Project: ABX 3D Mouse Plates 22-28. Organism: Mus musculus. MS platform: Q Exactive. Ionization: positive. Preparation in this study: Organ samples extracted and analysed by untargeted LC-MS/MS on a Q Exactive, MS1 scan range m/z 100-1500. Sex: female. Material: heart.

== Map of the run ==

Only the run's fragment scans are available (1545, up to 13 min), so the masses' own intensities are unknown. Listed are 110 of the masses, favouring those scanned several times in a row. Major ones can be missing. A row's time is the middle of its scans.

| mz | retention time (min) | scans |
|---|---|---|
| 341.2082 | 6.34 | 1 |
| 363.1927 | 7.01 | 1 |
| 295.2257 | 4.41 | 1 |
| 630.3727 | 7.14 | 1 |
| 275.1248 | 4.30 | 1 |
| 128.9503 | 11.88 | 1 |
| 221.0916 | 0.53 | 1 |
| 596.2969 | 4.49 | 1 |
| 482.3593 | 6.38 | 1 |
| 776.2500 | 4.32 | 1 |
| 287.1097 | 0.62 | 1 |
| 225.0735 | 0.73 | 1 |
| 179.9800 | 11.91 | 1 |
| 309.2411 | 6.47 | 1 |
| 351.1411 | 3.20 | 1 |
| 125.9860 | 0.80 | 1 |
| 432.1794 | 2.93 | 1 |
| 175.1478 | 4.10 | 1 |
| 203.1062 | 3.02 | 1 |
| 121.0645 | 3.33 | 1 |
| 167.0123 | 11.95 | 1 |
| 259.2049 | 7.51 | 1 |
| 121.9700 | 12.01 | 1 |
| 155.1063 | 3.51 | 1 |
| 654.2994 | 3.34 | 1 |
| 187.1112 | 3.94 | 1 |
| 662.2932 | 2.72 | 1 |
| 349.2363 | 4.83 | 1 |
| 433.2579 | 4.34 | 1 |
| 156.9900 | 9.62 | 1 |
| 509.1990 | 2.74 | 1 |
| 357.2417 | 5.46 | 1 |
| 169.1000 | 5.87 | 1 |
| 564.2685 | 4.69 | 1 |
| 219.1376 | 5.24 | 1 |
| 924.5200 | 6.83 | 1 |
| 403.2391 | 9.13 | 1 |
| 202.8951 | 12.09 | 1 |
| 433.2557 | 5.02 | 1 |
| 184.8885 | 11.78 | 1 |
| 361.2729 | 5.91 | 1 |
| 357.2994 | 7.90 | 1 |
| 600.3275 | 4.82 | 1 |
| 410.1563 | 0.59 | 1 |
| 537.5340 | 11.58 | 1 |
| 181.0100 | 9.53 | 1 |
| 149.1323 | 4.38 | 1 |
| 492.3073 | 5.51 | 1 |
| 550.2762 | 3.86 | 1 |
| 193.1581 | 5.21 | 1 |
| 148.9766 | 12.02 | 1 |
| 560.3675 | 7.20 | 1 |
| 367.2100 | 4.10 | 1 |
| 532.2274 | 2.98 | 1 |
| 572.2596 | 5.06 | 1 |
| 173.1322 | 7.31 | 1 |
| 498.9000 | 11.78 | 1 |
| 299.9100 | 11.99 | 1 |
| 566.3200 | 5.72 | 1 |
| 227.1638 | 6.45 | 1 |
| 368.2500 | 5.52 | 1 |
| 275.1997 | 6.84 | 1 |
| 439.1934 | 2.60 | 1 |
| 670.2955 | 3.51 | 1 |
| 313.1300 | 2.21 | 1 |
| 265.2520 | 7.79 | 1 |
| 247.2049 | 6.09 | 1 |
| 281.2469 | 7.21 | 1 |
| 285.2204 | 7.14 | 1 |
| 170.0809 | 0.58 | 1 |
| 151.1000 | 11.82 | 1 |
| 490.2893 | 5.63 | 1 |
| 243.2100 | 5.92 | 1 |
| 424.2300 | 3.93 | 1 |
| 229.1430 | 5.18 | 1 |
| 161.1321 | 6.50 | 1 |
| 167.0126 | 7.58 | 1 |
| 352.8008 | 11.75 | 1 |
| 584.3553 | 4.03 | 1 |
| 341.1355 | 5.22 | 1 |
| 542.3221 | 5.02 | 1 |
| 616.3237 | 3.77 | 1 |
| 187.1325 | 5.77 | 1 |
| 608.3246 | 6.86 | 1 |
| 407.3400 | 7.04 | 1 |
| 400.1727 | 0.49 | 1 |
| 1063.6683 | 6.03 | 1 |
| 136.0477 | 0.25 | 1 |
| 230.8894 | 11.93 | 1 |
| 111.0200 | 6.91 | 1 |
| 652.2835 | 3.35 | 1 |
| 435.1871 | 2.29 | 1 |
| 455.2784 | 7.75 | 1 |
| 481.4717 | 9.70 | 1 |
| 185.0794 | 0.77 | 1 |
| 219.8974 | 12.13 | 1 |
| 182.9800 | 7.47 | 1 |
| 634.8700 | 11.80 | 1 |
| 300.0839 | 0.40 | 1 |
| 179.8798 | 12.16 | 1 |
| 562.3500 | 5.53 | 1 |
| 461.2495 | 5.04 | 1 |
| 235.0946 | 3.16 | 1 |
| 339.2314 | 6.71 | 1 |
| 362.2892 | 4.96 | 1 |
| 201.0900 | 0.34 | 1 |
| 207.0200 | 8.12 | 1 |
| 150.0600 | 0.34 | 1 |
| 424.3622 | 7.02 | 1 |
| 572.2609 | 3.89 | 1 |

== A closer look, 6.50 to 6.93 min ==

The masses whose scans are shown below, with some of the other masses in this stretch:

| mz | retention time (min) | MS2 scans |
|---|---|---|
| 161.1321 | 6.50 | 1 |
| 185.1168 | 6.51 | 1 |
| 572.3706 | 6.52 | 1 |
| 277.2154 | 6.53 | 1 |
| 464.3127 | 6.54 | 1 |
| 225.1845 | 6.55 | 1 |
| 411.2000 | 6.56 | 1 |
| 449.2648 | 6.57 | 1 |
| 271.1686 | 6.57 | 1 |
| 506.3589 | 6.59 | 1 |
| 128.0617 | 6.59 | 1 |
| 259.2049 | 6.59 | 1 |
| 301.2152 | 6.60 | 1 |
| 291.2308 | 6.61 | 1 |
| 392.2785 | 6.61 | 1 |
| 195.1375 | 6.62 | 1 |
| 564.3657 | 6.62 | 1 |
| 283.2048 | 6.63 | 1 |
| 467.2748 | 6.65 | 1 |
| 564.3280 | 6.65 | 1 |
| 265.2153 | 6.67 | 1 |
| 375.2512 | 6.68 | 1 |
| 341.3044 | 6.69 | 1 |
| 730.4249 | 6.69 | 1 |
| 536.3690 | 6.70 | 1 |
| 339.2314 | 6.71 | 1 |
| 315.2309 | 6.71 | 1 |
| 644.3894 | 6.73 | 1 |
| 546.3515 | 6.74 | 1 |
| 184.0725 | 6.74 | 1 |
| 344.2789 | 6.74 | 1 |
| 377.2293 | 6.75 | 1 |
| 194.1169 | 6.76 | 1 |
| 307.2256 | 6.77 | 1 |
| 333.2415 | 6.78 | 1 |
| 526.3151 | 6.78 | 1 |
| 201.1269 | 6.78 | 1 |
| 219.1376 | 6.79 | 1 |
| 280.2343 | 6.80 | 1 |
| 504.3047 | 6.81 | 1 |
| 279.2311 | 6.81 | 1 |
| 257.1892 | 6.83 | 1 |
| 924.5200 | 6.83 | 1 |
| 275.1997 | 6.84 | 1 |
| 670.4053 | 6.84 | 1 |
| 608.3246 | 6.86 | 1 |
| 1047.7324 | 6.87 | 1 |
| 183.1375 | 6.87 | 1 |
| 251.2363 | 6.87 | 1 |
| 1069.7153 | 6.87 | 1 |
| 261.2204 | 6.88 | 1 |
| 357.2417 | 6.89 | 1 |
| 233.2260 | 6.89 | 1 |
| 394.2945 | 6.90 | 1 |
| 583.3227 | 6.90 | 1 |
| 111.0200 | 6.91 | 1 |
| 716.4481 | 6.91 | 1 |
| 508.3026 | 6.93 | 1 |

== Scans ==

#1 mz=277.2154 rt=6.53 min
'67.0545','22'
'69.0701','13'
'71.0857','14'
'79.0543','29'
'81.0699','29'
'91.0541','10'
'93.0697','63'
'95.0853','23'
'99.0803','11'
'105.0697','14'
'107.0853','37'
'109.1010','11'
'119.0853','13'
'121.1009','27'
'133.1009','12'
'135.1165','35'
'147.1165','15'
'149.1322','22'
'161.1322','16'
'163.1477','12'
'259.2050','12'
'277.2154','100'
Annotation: Ion formula C18H29O2+; adduct and structure open.
Peak assignments:
- 277.2154: precursor
- 259.2050: C18H27O+ (H2O lost)
- 163.1477: C12H19+
- 161.1322: C12H17+
- 149.1322: C11H17+
- 147.1165: C11H15+
- 135.1165: C10H15+
- 133.1009: C10H13+
- 121.1009: C9H13+
- 119.0853: C9H11+
- 109.1010: C8H13+
- 107.0853: C8H11+
- 105.0697: C8H9+
- 99.0803: C6H11O+
- 95.0853: C7H11+
- 93.0697: C7H9+
- 91.0541: C7H7+
- 81.0699: C6H9+
- 79.0543: C6H7+
- 71.0857: C5H11+
- 69.0701: C5H9+
- 67.0545: C5H7+

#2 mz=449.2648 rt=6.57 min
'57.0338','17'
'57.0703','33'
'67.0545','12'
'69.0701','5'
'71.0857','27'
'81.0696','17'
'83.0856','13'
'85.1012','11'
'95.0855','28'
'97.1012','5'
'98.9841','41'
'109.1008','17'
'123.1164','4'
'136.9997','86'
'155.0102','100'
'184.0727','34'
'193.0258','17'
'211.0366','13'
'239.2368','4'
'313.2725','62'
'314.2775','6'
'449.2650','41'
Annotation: Formula candidates: C22H42O7P+ 0.35. Small ions: 109.1008 C8H13+, 95.0855 C7H11+, 85.1012 C6H13+, 83.0856 C6H11+, 81.0696 C6H9+, 71.0857 C5H11+, 69.0701 C5H9+, 67.0545 C5H7+, 57.0703 C4H9+, 57.0338 C3H5O+.

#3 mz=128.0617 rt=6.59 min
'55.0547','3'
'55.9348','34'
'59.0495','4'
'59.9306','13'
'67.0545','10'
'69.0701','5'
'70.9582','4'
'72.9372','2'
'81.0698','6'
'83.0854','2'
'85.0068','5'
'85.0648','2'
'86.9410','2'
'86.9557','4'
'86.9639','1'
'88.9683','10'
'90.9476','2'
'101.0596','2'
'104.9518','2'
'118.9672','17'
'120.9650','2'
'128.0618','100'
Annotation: Likely inorganic or metal-containing ion. This scan alone may not settle the call.

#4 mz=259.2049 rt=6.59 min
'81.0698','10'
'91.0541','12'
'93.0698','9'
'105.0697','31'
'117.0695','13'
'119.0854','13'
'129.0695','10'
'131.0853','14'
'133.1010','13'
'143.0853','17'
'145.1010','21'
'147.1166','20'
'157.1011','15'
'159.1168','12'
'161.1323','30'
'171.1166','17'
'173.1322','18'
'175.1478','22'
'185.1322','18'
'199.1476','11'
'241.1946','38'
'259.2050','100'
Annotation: Ion formula C18H27O+; adduct and structure open. Class: Fatty Acyls.
Peak assignments:
- 259.2050: precursor
- 241.1946: C18H25+ (H2O lost)
- 199.1476: C15H19+ (C3H8O lost)
- 185.1322: C14H17+ (C4H10O lost)
- 175.1478: C13H19+ (C5H8O lost)
- 173.1322: C13H17+ (C5H10O lost)
- 171.1166: C13H15+ (C5H12O lost)
- 161.1323: C12H17+ (C6H10O lost)
- 159.1168: C12H15+
- 157.1011: C12H13+
- 147.1166: C11H15+
- 145.1010: C11H13+
- 143.0853: C11H11+
- 133.1010: C10H13+
- 131.0853: C10H11+
- 129.0695: C10H9+
- 119.0854: C9H11+
- 117.0695: C9H9+
- 105.0697: C8H9+
- 93.0698: C7H9+
- 91.0541: C7H7+
- 81.0698: C6H9+

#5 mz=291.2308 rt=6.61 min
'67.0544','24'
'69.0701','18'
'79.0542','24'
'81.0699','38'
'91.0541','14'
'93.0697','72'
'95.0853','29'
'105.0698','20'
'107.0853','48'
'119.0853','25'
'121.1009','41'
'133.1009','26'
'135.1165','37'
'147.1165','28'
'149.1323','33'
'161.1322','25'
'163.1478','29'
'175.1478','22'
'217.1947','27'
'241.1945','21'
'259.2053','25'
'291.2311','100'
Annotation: Ion formula C19H31O2+; adduct and structure open. Class: Fatty Acyls.
Peak assignments:
- 291.2311: precursor
- 259.2053: C18H27O+ (CH4O lost)
- 241.1945: C18H25+
- 217.1947: C16H25+ (C3H6O2 lost)
- 175.1478: C13H19+
- 163.1478: C12H19+
- 161.1322: C12H17+
- 149.1323: C11H17+
- 147.1165: C11H15+
- 135.1165: C10H15+
- 133.1009: C10H13+
- 121.1009: C9H13+
- 119.0853: C9H11+
- 107.0853: C8H11+
- 105.0698: C8H9+
- 95.0853: C7H11+
- 93.0697: C7H9+
- 91.0541: C7H7+
- 81.0699: C6H9+
- 79.0542: C6H7+
- 69.0701: C5H9+
- 67.0544: C5H7+

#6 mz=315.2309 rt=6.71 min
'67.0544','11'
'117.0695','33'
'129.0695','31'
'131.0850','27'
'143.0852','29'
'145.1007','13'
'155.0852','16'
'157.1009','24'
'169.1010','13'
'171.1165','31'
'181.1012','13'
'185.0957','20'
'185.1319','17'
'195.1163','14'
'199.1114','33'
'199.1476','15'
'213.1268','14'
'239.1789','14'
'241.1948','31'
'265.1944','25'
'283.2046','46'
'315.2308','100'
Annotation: Ion formula C21H31O2+; adduct and structure open.
Peak assignments:
- 315.2308: precursor
- 283.2046: C20H27O+ (CH4O lost)
- 265.1944: C20H25+
- 241.1948: C18H25+ (C3H6O2 lost)
- 239.1789: C18H23+ (C3H8O2 lost)
- 213.1268: C15H17O+
- 199.1476: C15H19+
- 199.1114: C14H15O+
- 185.1319: C14H17+
- 185.0957: C13H13O+
- 171.1165: C13H15+
- 169.1010: C13H13+
- 157.1009: C12H13+
- 155.0852: C12H11+
- 145.1007: C11H13+
- 143.0852: C11H11+
- 131.0850: C10H11+
- 129.0695: C10H9+
- 117.0695: C9H9+
- 67.0544: C5H7+

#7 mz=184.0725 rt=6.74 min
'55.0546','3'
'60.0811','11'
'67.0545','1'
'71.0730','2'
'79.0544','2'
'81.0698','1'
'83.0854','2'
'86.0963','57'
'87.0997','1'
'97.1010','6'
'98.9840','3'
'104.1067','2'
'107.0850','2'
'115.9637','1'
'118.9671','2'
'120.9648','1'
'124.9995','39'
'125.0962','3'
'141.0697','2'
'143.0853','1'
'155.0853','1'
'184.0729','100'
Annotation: Ion formula C5H15NO4P+; adduct and structure open. Class: Organonitrogen compounds.
Peak assignments:
- 184.0729: precursor
- 124.9995: C2H6O4P+ (C3H9N lost)
- 98.9840: H4O4P+ (C5H11N lost)
- 86.0963: C5H12N+ (H3PO4 lost)
- 60.0811: C3H10N+
- 55.0546: C4H7+

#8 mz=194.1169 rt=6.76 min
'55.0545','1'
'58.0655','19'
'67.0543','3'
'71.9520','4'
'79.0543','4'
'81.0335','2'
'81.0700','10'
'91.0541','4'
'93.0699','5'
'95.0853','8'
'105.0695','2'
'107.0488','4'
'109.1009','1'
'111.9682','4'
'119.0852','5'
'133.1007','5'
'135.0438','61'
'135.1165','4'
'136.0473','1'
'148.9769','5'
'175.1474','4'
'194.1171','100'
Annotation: Ion formula C11H16NO2+; adduct and structure open.
Peak assignments:
- 194.1171: precursor
- 135.1165: C10H15+ (CHNO2 lost)
- 135.0438: C8H7O2+ (C3H9N lost)
- 133.1007: C10H13+ (CH3NO2 lost)
- 119.0852: C9H11+ (C2H5NO2 lost)
- 107.0488: C7H7O+ (C4H9NO lost)
- 95.0853: C7H11+ (C4H5NO2 lost)
- 93.0699: C7H9+
- 91.0541: C7H7+
- 81.0700: C6H9+
- 79.0543: C6H7+
- 67.0543: C5H7+
- 58.0655: C3H8N+

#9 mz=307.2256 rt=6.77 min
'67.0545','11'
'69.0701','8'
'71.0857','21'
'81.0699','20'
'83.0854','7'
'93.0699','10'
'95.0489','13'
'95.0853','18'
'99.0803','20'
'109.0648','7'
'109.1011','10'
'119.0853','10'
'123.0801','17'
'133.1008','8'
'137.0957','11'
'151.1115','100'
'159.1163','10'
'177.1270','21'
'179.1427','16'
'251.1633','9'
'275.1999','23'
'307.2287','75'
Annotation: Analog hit: FA 18:4 | [M+H]+ | delta +30.0106 | +CH2O. That gives C19H30O3 ([M+H]+). Treat the relationship as a lead only.
Peak assignments:
- 307.2287: precursor
- 251.1633: C15H23O3+ (C4H8 lost)
- 179.1427: C12H19O+
- 177.1270: C12H17O+
- 151.1115: C10H15O+
- 137.0957: C9H13O+
- 133.1008: C10H13+
- 123.0801: C8H11O+
- 119.0853: C9H11+
- 109.1011: C8H13+
- 109.0648: C7H9O+
- 99.0803: C6H11O+
- 95.0853: C7H11+
- 95.0489: C6H7O+
- 93.0699: C7H9+
- 83.0854: C6H11+
- 81.0699: C6H9+
- 71.0857: C5H11+
- 69.0701: C5H9+
- 67.0545: C5H7+

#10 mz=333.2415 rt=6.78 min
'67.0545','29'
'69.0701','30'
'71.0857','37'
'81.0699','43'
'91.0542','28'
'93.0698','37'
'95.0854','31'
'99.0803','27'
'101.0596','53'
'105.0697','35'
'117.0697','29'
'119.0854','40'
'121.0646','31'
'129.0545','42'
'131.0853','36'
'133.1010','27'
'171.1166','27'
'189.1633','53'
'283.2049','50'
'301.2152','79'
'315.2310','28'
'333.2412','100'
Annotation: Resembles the [M+H-H2O]+ spectrum of PGB1 (CCCCCC(O)C=CC1=C(CCCCCCC(=O)O)C(=O)CC1, m/z 319.2268); the precursor differs by +CH2. That gives C21H33O3+. The scaffold is a hypothesis.
Peak assignments:
- 333.2412: precursor
- 315.2310: C21H31O2+ (H2O lost)
- 301.2152: C20H29O2+ (CH4O lost)
- 283.2049: C20H27O+
- 171.1166: C13H15+
- 133.1010: C10H13+
- 131.0853: C10H11+
- 129.0545: C6H9O3+
- 119.0854: C9H11+
- 117.0697: C9H9+
- 105.0697: C8H9+
- 101.0596: C5H9O2+
- 95.0854: C7H11+
- 93.0698: C7H9+
- 91.0542: C7H7+
- 81.0699: C6H9+
- 71.0857: C5H11+
- 69.0701: C5H9+
- 67.0545: C5H7+

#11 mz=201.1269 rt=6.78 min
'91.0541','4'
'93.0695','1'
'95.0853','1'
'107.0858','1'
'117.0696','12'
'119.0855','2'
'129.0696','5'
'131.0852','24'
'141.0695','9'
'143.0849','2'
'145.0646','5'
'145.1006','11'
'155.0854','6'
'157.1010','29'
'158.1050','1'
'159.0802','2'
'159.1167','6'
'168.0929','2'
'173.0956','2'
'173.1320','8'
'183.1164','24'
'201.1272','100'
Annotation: Ion formula C14H17O+; adduct and structure open.
Peak assignments:
- 201.1272: precursor
- 183.1164: C14H15+ (H2O lost)
- 173.1320: C13H17+ (CO lost)
- 173.0956: C12H13O+ (C2H4 lost)
- 159.1167: C12H15+ (C2H2O lost)
- 159.0802: C11H11O+ (C3H6 lost)
- 157.1010: C12H13+ (C2H4O lost)
- 155.0854: C12H11+ (C2H6O lost)
- 145.1006: C11H13+ (C3H4O lost)
- 145.0646: C10H9O+ (C4H8 lost)
- 143.0849: C11H11+ (C3H6O lost)
- 141.0695: C11H9+ (C3H8O lost)
- 131.0852: C10H11+ (C4H6O lost)
- 129.0696: C10H9+ (C4H8O lost)
- 119.0855: C9H11+ (C5H6O lost)
- 117.0696: C9H9+ (C5H8O lost)
- 107.0858: C8H11+ (C6H6O lost)
- 95.0853: C7H11+
- 93.0695: C7H9+
- 91.0541: C7H7+

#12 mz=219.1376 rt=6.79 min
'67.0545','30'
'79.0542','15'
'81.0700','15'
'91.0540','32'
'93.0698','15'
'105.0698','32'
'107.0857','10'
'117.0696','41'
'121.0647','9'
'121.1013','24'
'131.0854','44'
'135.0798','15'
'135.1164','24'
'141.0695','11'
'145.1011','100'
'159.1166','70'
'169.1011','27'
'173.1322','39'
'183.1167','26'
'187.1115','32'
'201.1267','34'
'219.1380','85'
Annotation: Ion formula C14H19O2+; adduct and structure open.
Peak assignments:
- 219.1380: precursor
- 201.1267: C14H17O+ (H2O lost)
- 187.1115: C13H15O+ (CH4O lost)
- 183.1167: C14H15+ (2 H2O lost)
- 173.1322: C13H17+ (CH2O2 lost)
- 169.1011: C13H13+
- 159.1166: C12H15+ (C2H4O2 lost)
- 145.1011: C11H13+ (C3H6O2 lost)
- 141.0695: C11H9+
- 135.1164: C10H15+ (C4H4O2 lost)
- 135.0798: C9H11O+ (C5H8O lost)
- 131.0854: C10H11+ (C4H8O2 lost)
- 121.1013: C9H13+ (C5H6O2 lost)
- 121.0647: C8H9O+ (C6H10O lost)
- 117.0696: C9H9+
- 107.0857: C8H11+
- 105.0698: C8H9+
- 93.0698: C7H9+
- 91.0540: C7H7+
- 81.0700: C6H9+
- 79.0542: C6H7+
- 67.0545: C5H7+

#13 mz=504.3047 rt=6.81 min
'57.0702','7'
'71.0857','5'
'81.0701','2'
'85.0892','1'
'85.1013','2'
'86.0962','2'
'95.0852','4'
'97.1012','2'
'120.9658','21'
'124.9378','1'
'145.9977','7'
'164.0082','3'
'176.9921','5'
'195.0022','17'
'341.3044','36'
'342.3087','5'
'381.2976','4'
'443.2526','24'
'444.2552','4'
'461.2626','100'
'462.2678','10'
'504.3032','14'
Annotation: C23H48NO7P, seen as [M+Na]+: LPE 18:0. Class: lysophosphatidylethanolamine.
Peak assignments:
- 504.3032: precursor
- 461.2626: C21H43NaO7P+ (C2H5N lost)
- 443.2526: C21H41NaO6P+ (C2H7NO lost)
- 381.2976: C21H42NaO4+
- 341.3044: C21H41O3+
- 195.0022: C3H9NaO6P+
- 176.9921: C3H7NaO5P+
- 164.0082: C2H8NNaO4P+
- 145.9977: C2H6NNaO3P+
- 97.1012: C7H13+
- 95.0852: C7H11+

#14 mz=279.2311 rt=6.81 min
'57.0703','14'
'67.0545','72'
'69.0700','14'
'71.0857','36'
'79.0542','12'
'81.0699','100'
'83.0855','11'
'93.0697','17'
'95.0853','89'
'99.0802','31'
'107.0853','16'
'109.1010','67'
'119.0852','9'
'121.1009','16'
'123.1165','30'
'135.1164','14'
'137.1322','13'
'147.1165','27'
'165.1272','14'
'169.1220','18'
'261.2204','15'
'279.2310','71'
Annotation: Ion formula C18H31O2+; adduct and structure open. Class: Fatty Acyls.
Peak assignments:
- 279.2310: precursor
- 261.2204: C18H29O+ (H2O lost)
- 169.1220: C10H17O2+
- 165.1272: C11H17O+
- 147.1165: C11H15+
- 137.1322: C10H17+
- 135.1164: C10H15+
- 123.1165: C9H15+
- 121.1009: C9H13+
- 119.0852: C9H11+
- 109.1010: C8H13+
- 107.0853: C8H11+
- 99.0802: C6H11O+
- 95.0853: C7H11+
- 93.0697: C7H9+
- 83.0855: C6H11+
- 81.0699: C6H9+
- 79.0542: C6H7+
- 71.0857: C5H11+
- 69.0700: C5H9+
- 67.0545: C5H7+
- 57.0703: C4H9+

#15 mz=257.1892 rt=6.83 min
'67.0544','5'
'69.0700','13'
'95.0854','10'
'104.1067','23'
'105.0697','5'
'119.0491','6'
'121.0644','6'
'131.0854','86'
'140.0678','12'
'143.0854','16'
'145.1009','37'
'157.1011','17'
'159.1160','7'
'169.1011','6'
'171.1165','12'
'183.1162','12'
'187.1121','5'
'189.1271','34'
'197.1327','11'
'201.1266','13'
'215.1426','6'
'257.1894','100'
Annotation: Ion formula C18H25O+; adduct and structure open.
Peak assignments:
- 257.1894: precursor
- 215.1426: C15H19O+ (C3H6 lost)
- 201.1266: C14H17O+ (C4H8 lost)
- 197.1327: C15H17+ (C3H8O lost)
- 189.1271: C13H17O+ (C5H8 lost)
- 187.1121: C13H15O+ (C5H10 lost)
- 183.1162: C14H15+ (C4H10O lost)
- 171.1165: C13H15+ (C5H10O lost)
- 169.1011: C13H13+ (C5H12O lost)
- 159.1160: C12H15+ (C6H10O lost)
- 157.1011: C12H13+
- 145.1009: C11H13+
- 143.0854: C11H11+
- 131.0854: C10H11+
- 121.0644: C8H9O+
- 119.0491: C8H7O+
- 105.0697: C8H9+
- 95.0854: C7H11+
- 69.0700: C5H9+
- 67.0544: C5H7+

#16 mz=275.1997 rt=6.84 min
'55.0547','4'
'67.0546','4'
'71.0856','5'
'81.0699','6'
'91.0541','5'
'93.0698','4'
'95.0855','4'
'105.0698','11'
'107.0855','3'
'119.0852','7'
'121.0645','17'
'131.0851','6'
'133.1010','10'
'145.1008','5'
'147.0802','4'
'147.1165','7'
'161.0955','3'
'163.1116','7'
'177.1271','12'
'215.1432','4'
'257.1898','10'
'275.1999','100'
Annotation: Ion formula C18H27O2+; adduct and structure open. Class: Fatty Acyls.
Peak assignments:
- 275.1999: precursor
- 257.1898: C18H25O+ (H2O lost)
- 215.1432: C15H19O+ (C3H8O lost)
- 177.1271: C12H17O+ (C6H10O lost)
- 163.1116: C11H15O+
- 161.0955: C11H13O+
- 147.1165: C11H15+
- 147.0802: C10H11O+
- 145.1008: C11H13+
- 133.1010: C10H13+
- 131.0851: C10H11+
- 121.0645: C8H9O+
- 119.0852: C9H11+
- 107.0855: C8H11+
- 105.0698: C8H9+
- 95.0855: C7H11+
- 93.0698: C7H9+
- 91.0541: C7H7+
- 81.0699: C6H9+
- 71.0856: C5H11+
- 67.0546: C5H7+
- 55.0547: C4H7+

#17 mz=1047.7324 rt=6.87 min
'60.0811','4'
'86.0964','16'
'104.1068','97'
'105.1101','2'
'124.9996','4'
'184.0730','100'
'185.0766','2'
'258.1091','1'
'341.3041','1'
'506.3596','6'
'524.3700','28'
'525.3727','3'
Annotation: Ion formula C52H109N2O14P2+; adduct and structure open. Class: Glycerophospholipids.
Peak assignments:
- 506.3596: C26H53NO6P+
- 184.0730: C5H15NO4P+
- 124.9996: C2H6O4P+
- 104.1068: C5H14NO+
- 86.0964: C5H12N+
- 60.0811: C3H10N+

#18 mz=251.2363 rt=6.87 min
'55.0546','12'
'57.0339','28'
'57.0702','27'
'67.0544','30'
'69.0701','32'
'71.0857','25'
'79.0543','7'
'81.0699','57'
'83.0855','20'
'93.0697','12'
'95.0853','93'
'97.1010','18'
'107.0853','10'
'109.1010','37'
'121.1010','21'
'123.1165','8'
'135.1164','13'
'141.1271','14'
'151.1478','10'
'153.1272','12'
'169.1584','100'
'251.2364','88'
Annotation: Ion formula C17H31O+; adduct and structure open. Class: Organooxygen compounds.
Peak assignments:
- 251.2364: precursor
- 169.1584: C11H21O+ (C6H10 lost)
- 153.1272: C10H17O+ (C7H14 lost)
- 151.1478: C11H19+
- 141.1271: C9H17O+
- 135.1164: C10H15+
- 123.1165: C9H15+
- 121.1010: C9H13+
- 109.1010: C8H13+
- 107.0853: C8H11+
- 97.1010: C7H13+
- 95.0853: C7H11+
- 93.0697: C7H9+
- 83.0855: C6H11+
- 81.0699: C6H9+
- 79.0543: C6H7+
- 71.0857: C5H11+
- 69.0701: C5H9+
- 67.0544: C5H7+
- 57.0702: C4H9+
- 57.0339: C3H5O+
- 55.0546: C4H7+

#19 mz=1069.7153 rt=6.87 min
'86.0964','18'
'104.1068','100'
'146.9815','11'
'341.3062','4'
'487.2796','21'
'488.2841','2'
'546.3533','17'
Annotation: Ion formula C52H108N2NaO14P2+; adduct and structure open. Class: Glycerophospholipids.
Peak assignments:
- 146.9815: C2H5NaO4P+
- 104.1068: C5H14NO+
- 86.0964: C5H12N+

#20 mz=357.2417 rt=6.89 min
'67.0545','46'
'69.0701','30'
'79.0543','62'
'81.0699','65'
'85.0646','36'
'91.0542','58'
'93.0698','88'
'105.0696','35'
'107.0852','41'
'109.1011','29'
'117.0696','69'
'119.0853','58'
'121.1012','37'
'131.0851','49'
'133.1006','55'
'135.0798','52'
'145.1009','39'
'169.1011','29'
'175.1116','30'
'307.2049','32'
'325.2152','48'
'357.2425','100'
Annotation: Ion formula C23H33O3+; adduct and structure open.
Peak assignments:
- 357.2425: precursor
- 325.2152: C22H29O2+ (CH4O lost)
- 307.2049: C22H27O+
- 175.1116: C12H15O+
- 169.1011: C13H13+
- 145.1009: C11H13+
- 135.0798: C9H11O+
- 133.1006: C10H13+
- 131.0851: C10H11+
- 121.1012: C9H13+
- 119.0853: C9H11+
- 117.0696: C9H9+
- 109.1011: C8H13+
- 107.0852: C8H11+
- 105.0696: C8H9+
- 93.0698: C7H9+
- 91.0542: C7H7+
- 85.0646: C5H9O+
- 81.0699: C6H9+
- 79.0543: C6H7+
- 69.0701: C5H9+
- 67.0545: C5H7+

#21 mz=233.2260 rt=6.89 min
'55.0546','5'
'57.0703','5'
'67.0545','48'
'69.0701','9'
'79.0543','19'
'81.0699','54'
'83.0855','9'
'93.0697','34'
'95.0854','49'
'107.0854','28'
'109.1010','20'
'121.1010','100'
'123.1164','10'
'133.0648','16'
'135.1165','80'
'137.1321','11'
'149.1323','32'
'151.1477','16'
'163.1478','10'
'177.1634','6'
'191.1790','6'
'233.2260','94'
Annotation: Ion formula C17H29+; adduct and structure open.
Peak assignments:
- 233.2260: precursor
- 191.1790: C14H23+ (C3H6 lost)
- 177.1634: C13H21+ (C4H8 lost)
- 163.1478: C12H19+ (C5H10 lost)
- 151.1477: C11H19+ (C6H10 lost)
- 149.1323: C11H17+ (C6H12 lost)
- 137.1321: C10H17+ (C7H12 lost)
- 135.1165: C10H15+ (C7H14 lost)
- 123.1164: C9H15+
- 121.1010: C9H13+
- 109.1010: C8H13+
- 107.0854: C8H11+
- 95.0854: C7H11+
- 93.0697: C7H9+
- 83.0855: C6H11+
- 81.0699: C6H9+
- 79.0543: C6H7+
- 69.0701: C5H9+
- 67.0545: C5H7+
- 57.0703: C4H9+
- 55.0546: C4H7+

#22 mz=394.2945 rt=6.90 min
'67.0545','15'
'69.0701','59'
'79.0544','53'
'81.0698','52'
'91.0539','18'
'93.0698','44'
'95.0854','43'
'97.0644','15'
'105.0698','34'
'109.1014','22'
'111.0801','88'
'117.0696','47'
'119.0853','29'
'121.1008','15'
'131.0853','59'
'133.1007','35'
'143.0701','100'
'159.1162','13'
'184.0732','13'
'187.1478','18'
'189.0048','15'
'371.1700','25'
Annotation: Ion formula probably C23H40NO4+.
Peak assignments:
- 187.1478: C14H19+
- 159.1162: C12H15+
- 143.0701: C7H11O3+
- 133.1007: C10H13+
- 131.0853: C10H11+
- 121.1008: C9H13+
- 119.0853: C9H11+
- 117.0696: C9H9+
- 111.0801: C7H11O+
- 109.1014: C8H13+
- 105.0698: C8H9+
- 97.0644: C6H9O+
- 95.0854: C7H11+
- 93.0698: C7H9+
- 91.0539: C7H7+
- 81.0698: C6H9+
- 79.0544: C6H7+
- 69.0701: C5H9+
- 67.0545: C5H7+

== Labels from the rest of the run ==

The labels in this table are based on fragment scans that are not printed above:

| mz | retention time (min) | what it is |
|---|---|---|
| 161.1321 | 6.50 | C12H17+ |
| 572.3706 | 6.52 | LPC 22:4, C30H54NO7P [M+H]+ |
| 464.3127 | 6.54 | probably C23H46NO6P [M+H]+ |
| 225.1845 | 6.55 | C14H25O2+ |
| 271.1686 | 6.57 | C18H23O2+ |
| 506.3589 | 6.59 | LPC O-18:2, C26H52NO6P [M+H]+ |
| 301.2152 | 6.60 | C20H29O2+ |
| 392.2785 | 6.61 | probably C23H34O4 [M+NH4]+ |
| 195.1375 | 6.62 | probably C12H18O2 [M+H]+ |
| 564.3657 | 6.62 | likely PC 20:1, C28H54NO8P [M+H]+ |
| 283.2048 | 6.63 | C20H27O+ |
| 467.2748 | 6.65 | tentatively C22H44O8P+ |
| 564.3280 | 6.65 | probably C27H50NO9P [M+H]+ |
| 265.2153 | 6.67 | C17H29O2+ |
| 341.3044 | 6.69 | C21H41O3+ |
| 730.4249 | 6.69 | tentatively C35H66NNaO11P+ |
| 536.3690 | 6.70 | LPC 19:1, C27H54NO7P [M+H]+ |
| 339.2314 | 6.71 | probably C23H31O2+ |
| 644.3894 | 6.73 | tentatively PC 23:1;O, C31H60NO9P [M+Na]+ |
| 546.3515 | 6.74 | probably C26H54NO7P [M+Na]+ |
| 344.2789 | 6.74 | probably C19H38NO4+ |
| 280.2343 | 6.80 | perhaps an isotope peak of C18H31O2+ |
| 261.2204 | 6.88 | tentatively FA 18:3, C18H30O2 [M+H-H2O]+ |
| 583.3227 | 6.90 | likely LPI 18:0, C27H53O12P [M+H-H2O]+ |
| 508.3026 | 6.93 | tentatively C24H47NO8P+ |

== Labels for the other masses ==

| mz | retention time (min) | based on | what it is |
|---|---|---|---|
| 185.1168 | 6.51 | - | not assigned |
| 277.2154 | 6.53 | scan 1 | C18H29O2+ |
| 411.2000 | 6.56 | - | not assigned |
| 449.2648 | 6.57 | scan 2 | not assigned |
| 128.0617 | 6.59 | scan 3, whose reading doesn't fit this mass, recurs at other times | not assigned (perhaps background, or a peak's tail) |
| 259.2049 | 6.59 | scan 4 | C18H27O+ |
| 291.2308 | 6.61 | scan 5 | C19H31O2+ |
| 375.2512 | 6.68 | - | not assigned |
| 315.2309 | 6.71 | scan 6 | C21H31O2+ |
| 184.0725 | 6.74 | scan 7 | C5H15NO4P+ |
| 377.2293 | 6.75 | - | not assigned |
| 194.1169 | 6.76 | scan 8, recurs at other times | C11H16NO2+ (perhaps background, or a peak's tail) |
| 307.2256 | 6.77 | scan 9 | probably C19H30O3 [M+H]+ |
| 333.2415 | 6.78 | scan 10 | C21H33O3+ |
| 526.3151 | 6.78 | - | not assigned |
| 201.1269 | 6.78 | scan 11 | C14H17O+ |
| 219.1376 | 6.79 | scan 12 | C14H19O2+ |
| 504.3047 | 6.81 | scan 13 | putatively LPE 18:0, C23H48NO7P [M+Na]+ |
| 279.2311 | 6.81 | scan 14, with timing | probably [M+H]+ of the molecule that gives 261.2204 (tentatively FA 18:3) |
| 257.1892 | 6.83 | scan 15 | C18H25O+ |
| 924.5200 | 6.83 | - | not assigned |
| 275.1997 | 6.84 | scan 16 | C18H27O2+ |
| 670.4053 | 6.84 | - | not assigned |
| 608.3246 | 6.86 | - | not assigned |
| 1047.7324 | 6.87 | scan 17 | C52H109N2O14P2+ |
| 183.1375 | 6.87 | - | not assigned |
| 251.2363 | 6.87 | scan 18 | C17H31O+ |
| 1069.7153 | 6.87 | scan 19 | C52H108N2NaO14P2+ |
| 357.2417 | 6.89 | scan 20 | C23H33O3+ |
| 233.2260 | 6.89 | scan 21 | C17H29+ |
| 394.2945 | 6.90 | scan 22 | tentatively C23H40NO4+ |
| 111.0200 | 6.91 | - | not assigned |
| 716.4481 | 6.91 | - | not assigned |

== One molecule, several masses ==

- At 6.88 min, 2 masses probably come from one molecule, tentatively FA 18:3 (C18H30O2): 261.2204 [M+H-H2O]+ and 279.2311 [M+H]+.